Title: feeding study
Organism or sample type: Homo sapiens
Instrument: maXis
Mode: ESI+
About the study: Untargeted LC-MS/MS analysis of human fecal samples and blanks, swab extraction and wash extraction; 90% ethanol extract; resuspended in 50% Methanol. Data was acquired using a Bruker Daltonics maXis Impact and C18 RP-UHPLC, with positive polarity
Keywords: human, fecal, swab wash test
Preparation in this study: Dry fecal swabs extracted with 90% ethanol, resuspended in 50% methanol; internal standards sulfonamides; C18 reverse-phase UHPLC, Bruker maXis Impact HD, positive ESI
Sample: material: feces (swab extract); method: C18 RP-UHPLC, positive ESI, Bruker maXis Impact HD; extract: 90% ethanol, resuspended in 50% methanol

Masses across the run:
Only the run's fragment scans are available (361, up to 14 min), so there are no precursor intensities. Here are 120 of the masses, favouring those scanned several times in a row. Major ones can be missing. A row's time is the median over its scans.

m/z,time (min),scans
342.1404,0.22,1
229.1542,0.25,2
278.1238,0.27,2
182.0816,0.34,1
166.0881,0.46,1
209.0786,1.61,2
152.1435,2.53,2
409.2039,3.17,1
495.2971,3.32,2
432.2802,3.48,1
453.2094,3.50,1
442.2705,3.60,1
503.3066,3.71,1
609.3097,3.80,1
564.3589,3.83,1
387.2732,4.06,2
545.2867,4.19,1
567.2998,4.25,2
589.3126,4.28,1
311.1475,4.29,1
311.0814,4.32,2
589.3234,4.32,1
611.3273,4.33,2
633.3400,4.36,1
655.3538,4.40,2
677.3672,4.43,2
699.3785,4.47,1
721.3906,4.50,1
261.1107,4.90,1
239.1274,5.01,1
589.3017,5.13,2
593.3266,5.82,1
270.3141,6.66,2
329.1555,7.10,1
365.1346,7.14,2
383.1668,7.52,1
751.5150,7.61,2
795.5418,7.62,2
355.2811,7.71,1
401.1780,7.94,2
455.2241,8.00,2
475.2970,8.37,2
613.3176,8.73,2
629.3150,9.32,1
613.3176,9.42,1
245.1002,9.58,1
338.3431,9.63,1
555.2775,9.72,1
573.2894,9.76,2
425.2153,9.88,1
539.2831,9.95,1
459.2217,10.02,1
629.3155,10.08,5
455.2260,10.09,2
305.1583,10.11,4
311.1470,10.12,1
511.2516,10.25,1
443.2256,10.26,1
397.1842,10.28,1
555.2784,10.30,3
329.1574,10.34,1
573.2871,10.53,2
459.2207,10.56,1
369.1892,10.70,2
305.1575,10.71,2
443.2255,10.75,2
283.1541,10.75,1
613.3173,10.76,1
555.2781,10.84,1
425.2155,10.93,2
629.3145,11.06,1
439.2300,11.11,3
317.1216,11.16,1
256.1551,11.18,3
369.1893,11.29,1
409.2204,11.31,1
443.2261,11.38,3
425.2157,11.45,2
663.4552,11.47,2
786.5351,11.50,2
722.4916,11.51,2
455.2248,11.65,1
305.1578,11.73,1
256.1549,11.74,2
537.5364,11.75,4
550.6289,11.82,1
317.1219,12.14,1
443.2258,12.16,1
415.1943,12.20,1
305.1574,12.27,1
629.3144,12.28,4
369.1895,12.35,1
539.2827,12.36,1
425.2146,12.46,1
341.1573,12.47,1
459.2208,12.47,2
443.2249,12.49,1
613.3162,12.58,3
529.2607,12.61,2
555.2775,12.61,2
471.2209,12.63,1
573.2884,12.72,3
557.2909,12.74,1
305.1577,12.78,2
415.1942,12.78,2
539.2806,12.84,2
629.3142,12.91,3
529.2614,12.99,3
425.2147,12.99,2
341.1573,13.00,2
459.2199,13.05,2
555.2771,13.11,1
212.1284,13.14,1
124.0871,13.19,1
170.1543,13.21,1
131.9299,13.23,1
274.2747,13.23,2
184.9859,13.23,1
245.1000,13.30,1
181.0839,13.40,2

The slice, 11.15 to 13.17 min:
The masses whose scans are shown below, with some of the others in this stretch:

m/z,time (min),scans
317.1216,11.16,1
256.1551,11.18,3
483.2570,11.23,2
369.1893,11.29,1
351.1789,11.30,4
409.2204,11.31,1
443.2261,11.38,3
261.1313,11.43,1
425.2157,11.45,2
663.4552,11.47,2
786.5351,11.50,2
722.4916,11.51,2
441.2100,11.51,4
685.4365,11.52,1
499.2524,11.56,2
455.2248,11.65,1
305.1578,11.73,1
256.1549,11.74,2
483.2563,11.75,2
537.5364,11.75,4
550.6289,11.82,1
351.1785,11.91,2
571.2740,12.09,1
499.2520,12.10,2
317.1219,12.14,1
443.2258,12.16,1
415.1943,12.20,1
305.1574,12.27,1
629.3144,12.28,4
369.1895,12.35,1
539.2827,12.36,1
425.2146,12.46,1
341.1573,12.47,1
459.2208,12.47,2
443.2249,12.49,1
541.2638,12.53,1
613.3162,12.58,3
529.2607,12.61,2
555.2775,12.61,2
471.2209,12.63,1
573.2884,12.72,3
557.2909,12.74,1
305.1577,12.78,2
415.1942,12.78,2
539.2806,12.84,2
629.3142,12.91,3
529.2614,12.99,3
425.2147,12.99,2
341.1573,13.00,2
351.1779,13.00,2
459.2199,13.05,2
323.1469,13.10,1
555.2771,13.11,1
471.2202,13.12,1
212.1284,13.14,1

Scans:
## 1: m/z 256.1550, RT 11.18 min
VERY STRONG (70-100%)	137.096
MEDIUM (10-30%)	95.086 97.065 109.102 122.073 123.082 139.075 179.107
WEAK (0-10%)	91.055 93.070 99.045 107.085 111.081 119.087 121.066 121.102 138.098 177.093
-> Composition C13H22NO4+; not identified further.
Assigned peaks:
179.107 C11H15O2+ (C2H7NO2 lost)
177.093 C11H13O2+
139.075 C8H11O2+
137.096 C9H13O+
121.066 C8H9O+
119.087 C9H11+
111.081 C7H11O+
109.102 C8H13+
107.085 C8H11+
99.045 C5H7O2+
97.065 C6H9O+
95.086 C7H11+
93.070 C7H9+
91.055 C7H7+

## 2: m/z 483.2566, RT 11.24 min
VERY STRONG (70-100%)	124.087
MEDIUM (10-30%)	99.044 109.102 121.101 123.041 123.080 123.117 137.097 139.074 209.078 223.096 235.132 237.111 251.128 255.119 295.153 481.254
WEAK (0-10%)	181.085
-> Formula candidates: C23H40NaO9+ 0.13. By mass alone: 137.097 C9H13O+, 123.117 C9H15+, 109.102 C8H13+.

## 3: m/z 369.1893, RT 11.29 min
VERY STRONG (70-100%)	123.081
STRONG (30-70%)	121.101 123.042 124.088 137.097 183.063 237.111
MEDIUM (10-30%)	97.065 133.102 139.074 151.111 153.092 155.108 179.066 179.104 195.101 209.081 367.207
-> Ion C17H30NaO7+, likely [M+Na]+ of C17H30O7; structure open. This scan alone may not settle the call.
Assigned peaks:
179.104 C9H16NaO2+
155.108 C9H15O2+
153.092 C9H13O2+
151.111 C10H15O+
137.097 C9H13O+
133.102 C10H13+
97.065 C6H9O+

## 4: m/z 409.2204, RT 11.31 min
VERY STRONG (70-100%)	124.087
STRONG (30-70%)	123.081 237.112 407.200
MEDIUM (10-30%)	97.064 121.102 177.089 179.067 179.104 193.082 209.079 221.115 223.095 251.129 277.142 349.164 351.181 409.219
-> Ion formula probably C20H34NaO7+. This spectrum alone may not be enough to confirm it.
Assigned peaks:
409.219 C20H34NaO7+ precursor
349.164 C17H26NaO6+ (C3H8O lost)
277.142 C14H22NaO4+
251.129 C14H19O4+
179.104 C9H16NaO2+

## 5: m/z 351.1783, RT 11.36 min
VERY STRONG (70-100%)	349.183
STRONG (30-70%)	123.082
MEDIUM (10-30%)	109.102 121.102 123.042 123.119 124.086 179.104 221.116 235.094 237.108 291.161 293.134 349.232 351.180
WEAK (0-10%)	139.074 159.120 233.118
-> Ion formula probably C17H28NaO6+. This scan alone may not settle the call.
Assigned peaks:
351.180 C17H28NaO6+ precursor
293.134 C14H22NaO5+ (C3H6O lost)
291.161 C17H23O4+
235.094 C11H16NaO4+
233.118 C14H17O3+
179.104 C9H16NaO2+
109.102 C8H13+

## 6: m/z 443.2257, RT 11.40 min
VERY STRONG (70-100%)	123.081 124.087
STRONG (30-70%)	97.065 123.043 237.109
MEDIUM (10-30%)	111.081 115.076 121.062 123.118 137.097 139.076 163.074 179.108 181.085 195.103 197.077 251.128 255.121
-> Formula candidates: C20H36NaO9+ 0.16. By mass alone: 123.118 C9H15+.

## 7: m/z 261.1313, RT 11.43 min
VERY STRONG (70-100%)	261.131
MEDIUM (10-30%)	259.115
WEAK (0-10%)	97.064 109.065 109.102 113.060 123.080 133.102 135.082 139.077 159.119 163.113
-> Formula candidates: C16H21OS+ 0.58; C12H21O6+ 0.16. If C16H21OS+: assigned ions: 163.113 C11H15O+, 135.082 C6H15OS+, 133.102 C10H13+, 109.102 C8H13+, 109.065 C7H9O+, 97.064 C6H9O+.

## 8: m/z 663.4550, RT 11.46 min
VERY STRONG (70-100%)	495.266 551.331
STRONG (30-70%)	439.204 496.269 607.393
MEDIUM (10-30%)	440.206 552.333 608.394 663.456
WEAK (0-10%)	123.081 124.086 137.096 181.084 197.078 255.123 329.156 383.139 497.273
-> Level 3: C42H63O4P | [M+H]+ | Tris(2,4-di-tert-butylphenyl)phosphate or isomer | CC(C)(C)c1ccc(OP(=O)(Oc2ccc(C(C)(C)C)cc2C(C)(C)C)Oc2ccc(C(C)(C)C)cc2C(C)(C)C)c(C(C)(C)C)c1.
Assigned peaks:
663.456 C42H64O4P+ precursor
607.393 C38H56O4P+ (C4H8 lost)
551.331 C34H48O4P+
495.266 C30H40O4P+
439.204 C26H32O4P+
383.139 C22H24O4P+

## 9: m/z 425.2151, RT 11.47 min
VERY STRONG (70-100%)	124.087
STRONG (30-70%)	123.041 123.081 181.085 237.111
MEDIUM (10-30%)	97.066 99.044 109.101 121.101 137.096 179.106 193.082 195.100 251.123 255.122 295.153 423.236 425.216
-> Ion formula probably C20H34NaO8+. This spectrum alone may not be enough to confirm it.
Assigned peaks:
425.216 C20H34NaO8+ precursor
251.123 C12H20NaO4+
137.096 C9H13O+
109.101 C8H13+
99.044 C5H7O2+
97.066 C6H9O+

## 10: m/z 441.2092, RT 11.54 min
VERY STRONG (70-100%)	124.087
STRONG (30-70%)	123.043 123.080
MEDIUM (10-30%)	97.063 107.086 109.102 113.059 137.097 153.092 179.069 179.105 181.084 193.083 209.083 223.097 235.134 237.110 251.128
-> Ion formula probably C22H33O9+. This spectrum alone may not be enough to confirm it.
Assigned peaks:
251.128 C14H19O4+
235.134 C14H19O3+
223.097 C12H15O4+
179.105 C11H15O2+
153.092 C9H13O2+
137.097 C9H13O+
113.059 C6H9O2+
109.102 C8H13+
107.086 C8H11+

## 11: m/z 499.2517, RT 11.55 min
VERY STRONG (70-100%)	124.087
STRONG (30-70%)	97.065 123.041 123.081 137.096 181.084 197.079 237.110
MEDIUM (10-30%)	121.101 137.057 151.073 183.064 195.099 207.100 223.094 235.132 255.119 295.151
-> Ion formula probably C23H40NaO10+.
Assigned peaks:
223.094 C10H16NaO4+
151.073 C7H12NaO2+
137.096 C9H13O+
97.065 C6H9O+

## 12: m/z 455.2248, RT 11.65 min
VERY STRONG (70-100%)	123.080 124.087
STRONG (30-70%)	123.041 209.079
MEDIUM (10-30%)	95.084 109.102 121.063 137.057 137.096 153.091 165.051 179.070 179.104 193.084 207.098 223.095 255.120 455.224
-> Ion formula probably C21H36NaO9+. This spectrum alone may not be enough to confirm it.
Assigned peaks:
455.224 C21H36NaO9+ precursor
207.098 C10H16NaO3+
179.104 C9H16NaO2+
165.051 C7H10NaO3+
153.091 C9H13O2+
137.096 C9H13O+
121.063 C6H10NaO+
109.102 C8H13+

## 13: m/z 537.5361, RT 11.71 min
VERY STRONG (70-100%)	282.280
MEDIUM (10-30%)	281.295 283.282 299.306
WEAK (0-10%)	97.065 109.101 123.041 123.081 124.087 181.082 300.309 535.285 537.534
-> Tentatively N-[2-(hexadecanoylamino)ethyl]hexadecanamide, CCCCCCCCCCCCCCCC(=O)NCCNC(=O)CCCCCCCCCCCCCCC or a related isomer (C34H68N2O2, [M+H]+).
Assigned peaks:
537.534 C34H69N2O2+ precursor
299.306 C18H39N2O+
282.280 C18H36NO+
281.295 C18H37N2+

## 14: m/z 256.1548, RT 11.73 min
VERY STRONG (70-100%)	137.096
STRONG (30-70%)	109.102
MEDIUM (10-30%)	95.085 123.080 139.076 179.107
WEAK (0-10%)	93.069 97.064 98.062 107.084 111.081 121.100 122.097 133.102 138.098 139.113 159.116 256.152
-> Composition C13H22NO4+; not identified further.
Assigned peaks:
256.152 C13H22NO4+ precursor
179.107 C11H15O2+ (C2H7NO2 lost)
159.116 C12H15+
139.113 C9H15O+
139.076 C8H11O2+
137.096 C9H13O+
133.102 C10H13+
122.097 C8H12N+
111.081 C7H11O+
109.102 C8H13+
107.084 C8H11+
98.062 C5H8NO+
97.064 C6H9O+
95.085 C7H11+
93.069 C7H9+

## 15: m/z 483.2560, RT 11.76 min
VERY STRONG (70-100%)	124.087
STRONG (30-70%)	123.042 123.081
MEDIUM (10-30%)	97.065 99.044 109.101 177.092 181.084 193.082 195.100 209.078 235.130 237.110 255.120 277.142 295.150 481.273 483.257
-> By mass alone: 109.101 C8H13+.

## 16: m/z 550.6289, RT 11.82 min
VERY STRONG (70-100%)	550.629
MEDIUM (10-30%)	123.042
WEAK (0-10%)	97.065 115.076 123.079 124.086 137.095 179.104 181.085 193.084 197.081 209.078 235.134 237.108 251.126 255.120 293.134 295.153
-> Ion formula probably C38H80N+.

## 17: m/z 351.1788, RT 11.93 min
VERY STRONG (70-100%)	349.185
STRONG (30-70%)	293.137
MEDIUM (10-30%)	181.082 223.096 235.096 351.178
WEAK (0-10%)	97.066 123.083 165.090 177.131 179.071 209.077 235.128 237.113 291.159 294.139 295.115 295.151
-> Ion formula probably C17H28NaO6+. This scan alone may not settle the call.

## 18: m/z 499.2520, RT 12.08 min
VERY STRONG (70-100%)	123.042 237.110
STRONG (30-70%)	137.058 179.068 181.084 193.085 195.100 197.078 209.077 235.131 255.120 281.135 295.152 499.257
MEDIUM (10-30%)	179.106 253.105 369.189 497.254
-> Formula candidates: C23H40NaO10+ 0.11.

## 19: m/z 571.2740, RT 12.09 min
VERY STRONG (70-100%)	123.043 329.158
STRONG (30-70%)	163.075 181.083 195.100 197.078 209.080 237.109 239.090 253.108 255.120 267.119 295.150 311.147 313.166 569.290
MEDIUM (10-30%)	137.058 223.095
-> Formula candidates: C26H44NaO12+ 0.10.

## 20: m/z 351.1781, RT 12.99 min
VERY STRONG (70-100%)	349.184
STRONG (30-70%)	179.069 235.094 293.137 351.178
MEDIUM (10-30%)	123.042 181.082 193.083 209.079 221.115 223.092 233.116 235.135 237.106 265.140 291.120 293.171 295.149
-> Ion C17H28NaO6+, likely [M+Na]+ of C17H28O6; structure open. This scan alone may not settle the call.
Assigned peaks:
351.178 C17H28NaO6+ precursor
295.149 C14H24NaO5+ (C3H4O lost)
293.171 C15H26NaO4+ (C2H2O2 lost)
291.120 C14H20NaO5+ (C3H8O lost)
235.135 C14H19O3+
235.094 C11H16NaO4+
223.092 C10H16NaO4+
221.115 C11H18NaO3+

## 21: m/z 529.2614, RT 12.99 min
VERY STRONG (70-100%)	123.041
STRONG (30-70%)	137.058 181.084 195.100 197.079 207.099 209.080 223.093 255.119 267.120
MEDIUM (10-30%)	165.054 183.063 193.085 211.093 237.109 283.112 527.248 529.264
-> Formula candidates: C24H42NaO11+ 0.12.

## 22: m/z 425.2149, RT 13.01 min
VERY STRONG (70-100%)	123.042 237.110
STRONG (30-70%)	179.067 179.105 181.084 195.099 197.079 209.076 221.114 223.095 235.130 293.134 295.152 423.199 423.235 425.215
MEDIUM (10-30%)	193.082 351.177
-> Ion C20H34NaO8+, likely [M+Na]+ of C20H34O8; structure open.
Assigned peaks:
425.215 C20H34NaO8+ precursor
293.134 C14H22NaO5+
235.130 C12H20NaO3+
221.114 C11H18NaO3+

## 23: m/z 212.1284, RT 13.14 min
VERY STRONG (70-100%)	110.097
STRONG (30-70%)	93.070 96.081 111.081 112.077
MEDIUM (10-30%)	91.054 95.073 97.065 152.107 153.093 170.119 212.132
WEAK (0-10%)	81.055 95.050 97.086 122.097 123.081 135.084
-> Composition C11H18NO3+; not identified further.
Assigned peaks:
170.119 C9H16NO2+ (C2H2O lost)
152.107 C9H14NO+ (C2H4O2 lost)
122.097 C8H12N+ (C3H6O3 lost)
112.077 C6H10NO+
111.081 C7H11O+
110.097 C7H12N+
97.065 C6H9O+
96.081 C6H10N+
95.050 C6H7O+
93.070 C7H9+
91.054 C7H7+

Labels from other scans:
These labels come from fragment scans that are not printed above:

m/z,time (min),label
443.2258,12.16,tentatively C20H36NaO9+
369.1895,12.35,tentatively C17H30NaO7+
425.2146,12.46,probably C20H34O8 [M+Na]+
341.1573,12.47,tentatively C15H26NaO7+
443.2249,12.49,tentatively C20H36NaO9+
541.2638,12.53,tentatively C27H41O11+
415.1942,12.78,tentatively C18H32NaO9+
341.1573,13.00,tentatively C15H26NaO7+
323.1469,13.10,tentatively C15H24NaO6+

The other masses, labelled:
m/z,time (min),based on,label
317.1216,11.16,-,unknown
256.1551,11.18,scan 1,C13H22NO4+
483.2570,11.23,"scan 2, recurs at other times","unknown (perhaps background, or a peak's tail)"
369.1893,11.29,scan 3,probably C17H30O7 [M+Na]+
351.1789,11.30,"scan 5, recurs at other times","tentatively C17H28NaO6+ (perhaps background, or a peak's tail)"
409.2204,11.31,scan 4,tentatively C20H34NaO7+
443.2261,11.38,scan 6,unknown
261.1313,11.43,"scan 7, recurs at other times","unknown (perhaps background, or a peak's tail)"
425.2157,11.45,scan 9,tentatively C20H34NaO8+
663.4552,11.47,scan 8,"tentatively Tris(2,4-di-tert-butylphenyl)phosphate or an isomer, C42H63O4P [M+H]+, usually a lab contaminant"
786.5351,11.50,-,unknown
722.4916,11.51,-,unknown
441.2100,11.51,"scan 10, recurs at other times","tentatively C22H33O9+ (perhaps background, or a peak's tail)"
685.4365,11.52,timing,"probably [M+Na]+ of the molecule that gives 663.4552 (tentatively Tris(2,4-di-tert-butylphenyl)phosphate or an isomer), usually a lab contaminant"
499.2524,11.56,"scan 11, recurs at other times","tentatively C23H40NaO10+ (perhaps background, or a peak's tail)"
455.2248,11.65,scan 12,tentatively C21H36NaO9+
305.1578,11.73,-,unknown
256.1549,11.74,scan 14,C13H22NO4+
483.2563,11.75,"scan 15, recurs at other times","unknown (perhaps background, or a peak's tail)"
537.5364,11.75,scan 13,"tentatively N-[2-(hexadecanoylamino)ethyl]hexadecanamide or an isomer, C34H68N2O2 [M+H]+, usually a lab contaminant"
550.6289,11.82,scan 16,tentatively C38H80N+
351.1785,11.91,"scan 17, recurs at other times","tentatively C17H28NaO6+ (perhaps background, or a peak's tail)"
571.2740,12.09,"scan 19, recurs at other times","unknown (perhaps background, or a peak's tail)"
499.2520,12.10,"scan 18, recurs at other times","unknown (perhaps background, or a peak's tail)"
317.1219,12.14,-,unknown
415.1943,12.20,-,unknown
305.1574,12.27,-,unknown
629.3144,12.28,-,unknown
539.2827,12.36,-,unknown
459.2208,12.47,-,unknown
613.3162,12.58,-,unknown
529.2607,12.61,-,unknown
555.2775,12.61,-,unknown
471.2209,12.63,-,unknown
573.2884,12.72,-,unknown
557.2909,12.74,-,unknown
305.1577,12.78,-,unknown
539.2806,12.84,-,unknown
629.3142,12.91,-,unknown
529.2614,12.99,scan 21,unknown
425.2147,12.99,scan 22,probably C20H34O8 [M+Na]+
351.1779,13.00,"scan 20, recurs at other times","probably C17H28O6 [M+Na]+ (perhaps background, or a peak's tail)"
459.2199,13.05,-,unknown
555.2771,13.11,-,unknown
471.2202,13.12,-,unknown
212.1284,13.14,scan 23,C11H18NO3+

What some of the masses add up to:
- At 11.47 min, 2 masses probably come from one molecule, tentatively Tris(2,4-di-tert-butylphenyl)phosphate or an isomer (C42H63O4P), usually a lab contaminant: 663.4552 [M+H]+ and 685.4365 [M+Na]+.